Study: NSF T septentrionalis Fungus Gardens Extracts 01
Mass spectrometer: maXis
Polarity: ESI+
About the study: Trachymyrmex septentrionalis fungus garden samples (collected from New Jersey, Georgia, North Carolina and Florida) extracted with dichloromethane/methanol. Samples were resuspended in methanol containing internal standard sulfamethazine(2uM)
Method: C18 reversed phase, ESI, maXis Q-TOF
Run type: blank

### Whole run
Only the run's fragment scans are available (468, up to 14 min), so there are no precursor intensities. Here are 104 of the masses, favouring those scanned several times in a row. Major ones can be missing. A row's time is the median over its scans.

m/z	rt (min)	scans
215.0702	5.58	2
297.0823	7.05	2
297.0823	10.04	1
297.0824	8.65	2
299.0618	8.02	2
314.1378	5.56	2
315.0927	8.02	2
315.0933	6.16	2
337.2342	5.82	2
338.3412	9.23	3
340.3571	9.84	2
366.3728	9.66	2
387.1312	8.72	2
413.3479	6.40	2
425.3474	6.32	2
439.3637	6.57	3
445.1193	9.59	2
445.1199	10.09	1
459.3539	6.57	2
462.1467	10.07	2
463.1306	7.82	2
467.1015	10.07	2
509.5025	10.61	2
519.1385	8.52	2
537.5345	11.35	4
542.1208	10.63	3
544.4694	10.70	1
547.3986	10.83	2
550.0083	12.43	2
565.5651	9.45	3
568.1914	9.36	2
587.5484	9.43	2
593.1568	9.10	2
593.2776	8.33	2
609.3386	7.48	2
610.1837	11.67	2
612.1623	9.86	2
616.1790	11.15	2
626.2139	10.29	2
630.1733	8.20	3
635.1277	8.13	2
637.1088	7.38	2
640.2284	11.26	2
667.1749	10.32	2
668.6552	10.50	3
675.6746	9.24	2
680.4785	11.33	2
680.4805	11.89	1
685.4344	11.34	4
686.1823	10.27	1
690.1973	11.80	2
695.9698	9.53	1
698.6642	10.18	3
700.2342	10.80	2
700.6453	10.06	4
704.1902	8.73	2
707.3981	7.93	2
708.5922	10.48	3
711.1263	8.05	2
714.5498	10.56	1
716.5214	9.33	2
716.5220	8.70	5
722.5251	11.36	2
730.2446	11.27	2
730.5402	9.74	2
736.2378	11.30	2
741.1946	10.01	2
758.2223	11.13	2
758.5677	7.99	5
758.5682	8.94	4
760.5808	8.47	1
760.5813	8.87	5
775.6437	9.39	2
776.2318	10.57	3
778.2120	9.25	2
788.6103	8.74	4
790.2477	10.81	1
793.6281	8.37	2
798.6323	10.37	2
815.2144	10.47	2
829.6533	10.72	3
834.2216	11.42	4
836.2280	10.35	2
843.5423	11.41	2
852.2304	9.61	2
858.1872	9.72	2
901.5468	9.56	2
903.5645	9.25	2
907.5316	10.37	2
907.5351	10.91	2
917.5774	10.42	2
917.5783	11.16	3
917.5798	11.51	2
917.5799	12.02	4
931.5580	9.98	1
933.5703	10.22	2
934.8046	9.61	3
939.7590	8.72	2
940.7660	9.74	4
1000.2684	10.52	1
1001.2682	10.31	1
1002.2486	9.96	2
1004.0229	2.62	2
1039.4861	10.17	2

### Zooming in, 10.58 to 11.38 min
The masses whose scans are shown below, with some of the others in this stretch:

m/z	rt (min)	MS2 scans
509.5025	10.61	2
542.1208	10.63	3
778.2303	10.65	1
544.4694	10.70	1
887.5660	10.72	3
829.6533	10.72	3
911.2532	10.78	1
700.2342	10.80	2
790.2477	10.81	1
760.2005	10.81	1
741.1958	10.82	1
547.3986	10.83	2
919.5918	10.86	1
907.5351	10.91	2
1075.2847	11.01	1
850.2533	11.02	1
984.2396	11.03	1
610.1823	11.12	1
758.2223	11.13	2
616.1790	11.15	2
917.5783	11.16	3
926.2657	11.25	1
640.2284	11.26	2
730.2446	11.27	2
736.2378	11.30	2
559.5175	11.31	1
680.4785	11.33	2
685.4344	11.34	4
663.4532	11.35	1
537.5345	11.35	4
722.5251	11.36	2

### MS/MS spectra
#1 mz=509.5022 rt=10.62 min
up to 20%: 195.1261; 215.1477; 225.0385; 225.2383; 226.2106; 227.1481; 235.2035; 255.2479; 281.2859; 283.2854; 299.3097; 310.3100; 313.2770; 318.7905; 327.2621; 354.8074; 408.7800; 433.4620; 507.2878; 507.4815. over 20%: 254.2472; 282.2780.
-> Tentative composition C32H65N2O2+. A better scan would help confirm this. Estimated probability 0.72.
Fragment ions: 254.2472 C16H32NO+; 282.2780 C18H36NO+; 310.3100 C20H40NO+

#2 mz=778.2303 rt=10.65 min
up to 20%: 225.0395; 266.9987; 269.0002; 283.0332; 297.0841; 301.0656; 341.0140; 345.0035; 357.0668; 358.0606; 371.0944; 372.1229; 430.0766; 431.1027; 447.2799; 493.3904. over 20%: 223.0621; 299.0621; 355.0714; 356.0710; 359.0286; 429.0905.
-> Reads as siloxane background ion. A better scan would help confirm this. Estimated probability 0.93.

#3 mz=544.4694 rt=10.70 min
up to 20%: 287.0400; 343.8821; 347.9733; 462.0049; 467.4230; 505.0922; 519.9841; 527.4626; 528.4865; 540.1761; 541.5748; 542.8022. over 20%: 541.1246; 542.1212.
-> Tentative composition C33H63NNaO3+. Another ion of the same compound would help confirm this. Some main peaks are unassigned, so the spectrum may be mixed.

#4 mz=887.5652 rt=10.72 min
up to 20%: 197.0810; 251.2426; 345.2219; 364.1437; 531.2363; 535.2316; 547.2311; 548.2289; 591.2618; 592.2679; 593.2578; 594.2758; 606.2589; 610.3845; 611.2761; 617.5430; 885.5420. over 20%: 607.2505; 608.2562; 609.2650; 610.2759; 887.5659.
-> Tentative composition C55H75N4O6+.

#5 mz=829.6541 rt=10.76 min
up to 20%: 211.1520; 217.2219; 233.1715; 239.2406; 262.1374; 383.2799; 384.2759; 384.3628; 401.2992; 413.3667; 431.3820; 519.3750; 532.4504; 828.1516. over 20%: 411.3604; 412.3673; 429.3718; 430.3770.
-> Ion C51H89O8+, likely [M+H]+ of C51H88O8; structure open. Estimated probability 0.73.
Structure candidates for C51H88O8 [M+H]+, most likely first: CCCCCCCCCCCCCCCC(=O)OCC1OC(OC2CCC3(C)C(=CC(=O)C4C3CCC3(C)C(C(C)CCC(CC)C(C)C)CCC43)C2)C(O)C(O)C1O: 42%; not listed: 58%
Fragment ions: 383.2799 C22H39O5+; 411.3604 C29H47O+; 429.3718 C29H49O2+

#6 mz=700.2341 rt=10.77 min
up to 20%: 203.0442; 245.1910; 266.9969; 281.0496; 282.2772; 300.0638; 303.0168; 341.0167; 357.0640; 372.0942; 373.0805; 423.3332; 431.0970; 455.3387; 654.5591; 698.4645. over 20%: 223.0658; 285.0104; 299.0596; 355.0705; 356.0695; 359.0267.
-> Reads as siloxane background ion. A better scan would help confirm this. Estimated probability 0.93.

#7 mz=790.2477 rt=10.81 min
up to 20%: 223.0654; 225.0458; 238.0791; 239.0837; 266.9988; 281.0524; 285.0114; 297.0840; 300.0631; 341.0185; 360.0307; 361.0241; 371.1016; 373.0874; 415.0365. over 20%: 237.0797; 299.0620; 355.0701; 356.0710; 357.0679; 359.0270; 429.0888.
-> Reads as siloxane background ion. Estimated probability 0.95.

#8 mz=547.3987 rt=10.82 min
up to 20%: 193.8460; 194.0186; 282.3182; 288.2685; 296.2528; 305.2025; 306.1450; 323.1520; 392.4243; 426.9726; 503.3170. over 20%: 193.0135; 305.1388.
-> Ion C33H55O6+, likely [M+H]+ of C33H54O6; structure open. Estimated probability 0.96. Likely class: Benzene and substituted derivatives.
Structure candidates for C33H54O6 [M+H]+, most likely first: Tris(2-ethylhexyl)trimellitate, CCCCC(CC)COC(=O)c1ccc(C(=O)OCC(CC)CCCC)c(C(=O)OCC(CC)CCCC)c1: 27%; trioctyl benzene-1,2,4-tricarboxylate, CCCCCCCCOC(=O)c1ccc(C(=O)OCCCCCCCC)c(C(=O)OCCCCCCCC)c1: 19%; tris(6-methylheptyl) benzene-1,2,4-tricarboxylate, CC(C)CCCCCOC(=O)c1ccc(C(=O)OCCCCCC(C)C)c(C(=O)OCCCCCC(C)C)c1: 5%; trioctan-2-yl benzene-1,2,4-tricarboxylate, CCCCCCC(C)OC(=O)c1ccc(C(=O)OC(C)CCCCCC)c(C(=O)OC(C)CCCCCC)c1: 4%; not listed: 45%
Fragment ions: 193.0135 C9H5O5+; 305.1388 C17H21O5+

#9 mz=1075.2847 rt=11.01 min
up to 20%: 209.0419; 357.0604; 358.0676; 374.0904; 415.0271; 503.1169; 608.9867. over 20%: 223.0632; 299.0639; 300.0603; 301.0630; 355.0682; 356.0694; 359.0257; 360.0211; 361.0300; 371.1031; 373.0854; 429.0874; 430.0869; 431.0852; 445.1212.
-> Reads as siloxane background ion. Estimated probability 0.95.

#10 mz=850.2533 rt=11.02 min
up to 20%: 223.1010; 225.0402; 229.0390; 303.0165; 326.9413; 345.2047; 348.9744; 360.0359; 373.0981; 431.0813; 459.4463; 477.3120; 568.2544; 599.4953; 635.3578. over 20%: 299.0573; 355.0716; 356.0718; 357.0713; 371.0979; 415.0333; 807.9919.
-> Reads as siloxane background ion. A better scan would help confirm this. Estimated probability 0.93.

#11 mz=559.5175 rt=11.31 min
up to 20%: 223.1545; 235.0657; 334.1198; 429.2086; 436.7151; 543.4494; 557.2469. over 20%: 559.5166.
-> Tentative composition C34H68N2NaO2+. Another ion of the same compound would help confirm this.

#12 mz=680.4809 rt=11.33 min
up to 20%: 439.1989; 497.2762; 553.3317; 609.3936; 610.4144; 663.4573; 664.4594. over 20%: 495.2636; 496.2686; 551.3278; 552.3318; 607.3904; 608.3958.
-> [M+NH4]+ of C42H63O4P, probably Tris(2,4-di-tert-butylphenyl)phosphate, CC(C)(C)c1ccc(OP(=O)(Oc2ccc(C(C)(C)C)cc2C(C)(C)C)Oc2ccc(C(C)(C)C)cc2C(C)(C)C)c(C(C)(C)C)c1. Estimated probability 0.79. Likely class: Organic phosphoric acids and derivatives.
Structure candidates for C42H63O4P [M+NH4]+, most likely first: Tris(2,4-di-tert-butylphenyl)phosphate, CC(C)(C)c1ccc(OP(=O)(Oc2ccc(C(C)(C)C)cc2C(C)(C)C)Oc2ccc(C(C)(C)C)cc2C(C)(C)C)c(C(C)(C)C)c1: 79%; not listed: 21%
Fragment ions: 495.2636 C30H40O4P+; 551.3278 C34H48O4P+; 607.3904 C38H56O4P+

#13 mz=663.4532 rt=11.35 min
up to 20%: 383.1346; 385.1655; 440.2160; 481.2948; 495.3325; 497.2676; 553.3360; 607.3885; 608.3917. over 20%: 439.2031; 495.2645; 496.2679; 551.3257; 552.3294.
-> Elutes with scan 12, and the two masses fit one molecule, C42H63O4P, as [M+NH4]+ there and [M+H]+ here. [M+H]+ of C42H63O4P, probably Tris(2,4-di-tert-butylphenyl)phosphate, CC(C)(C)c1ccc(OP(=O)(Oc2ccc(C(C)(C)C)cc2C(C)(C)C)Oc2ccc(C(C)(C)C)cc2C(C)(C)C)c(C(C)(C)C)c1. Estimated probability 0.82. Likely class: Organic phosphoric acids and derivatives.
Structure candidates for C42H63O4P [M+H]+, most likely first: Tris(2,4-di-tert-butylphenyl)phosphate, CC(C)(C)c1ccc(OP(=O)(Oc2ccc(C(C)(C)C)cc2C(C)(C)C)Oc2ccc(C(C)(C)C)cc2C(C)(C)C)c(C(C)(C)C)c1: 82%; not listed: 18%
Fragment ions: 439.2031 C26H32O4P+; 495.2645 C30H40O4P+; 551.3257 C34H48O4P+; 607.3885 C38H56O4P+

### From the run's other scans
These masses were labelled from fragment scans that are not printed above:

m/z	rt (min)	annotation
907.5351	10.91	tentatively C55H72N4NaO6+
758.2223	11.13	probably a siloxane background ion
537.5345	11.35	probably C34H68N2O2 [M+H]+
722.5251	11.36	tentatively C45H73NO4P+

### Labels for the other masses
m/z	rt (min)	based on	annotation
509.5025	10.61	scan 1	tentatively C32H65N2O2+
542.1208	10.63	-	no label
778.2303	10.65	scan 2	probably a siloxane background ion
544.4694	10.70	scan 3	tentatively C33H63NNaO3+ (the spectrum may be mixed)
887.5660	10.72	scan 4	tentatively C55H75N4O6+
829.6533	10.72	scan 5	probably C51H88O8 [M+H]+
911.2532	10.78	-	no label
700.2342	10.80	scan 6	probably a siloxane background ion
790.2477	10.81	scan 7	probably a siloxane background ion
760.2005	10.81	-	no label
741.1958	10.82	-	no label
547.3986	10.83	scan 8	probably C33H54O6 [M+H]+
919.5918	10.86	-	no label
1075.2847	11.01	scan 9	probably a siloxane background ion
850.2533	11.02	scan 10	probably a siloxane background ion
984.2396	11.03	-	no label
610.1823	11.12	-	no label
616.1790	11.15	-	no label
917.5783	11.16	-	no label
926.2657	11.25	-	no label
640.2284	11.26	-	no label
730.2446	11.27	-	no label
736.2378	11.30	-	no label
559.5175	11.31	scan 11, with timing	probably [M+Na]+ of the molecule that gives 537.5345 (C34H68N2O2)
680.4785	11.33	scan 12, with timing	probably [M+NH4]+ of the molecule that gives 663.4532 (likely Tris(2,4-di-tert-butylphenyl)phosphate), usually a lab contaminant
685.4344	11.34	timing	probably [M+Na]+ of the molecule that gives 663.4532 (likely Tris(2,4-di-tert-butylphenyl)phosphate), usually a lab contaminant
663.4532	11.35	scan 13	likely Tris(2,4-di-tert-butylphenyl)phosphate, C42H63O4P [M+H]+, usually a lab contaminant

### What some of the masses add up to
- At 11.35 min, 3 masses probably come from one molecule, likely Tris(2,4-di-tert-butylphenyl)phosphate (C42H63O4P), usually a lab contaminant: 663.4532 [M+H]+, 685.4344 [M+Na]+ and 680.4785 [M+NH4]+.
- At 11.35 min, 2 masses probably come from one molecule, C34H68N2O2: 537.5345 [M+H]+ and 559.5175 [M+Na]+.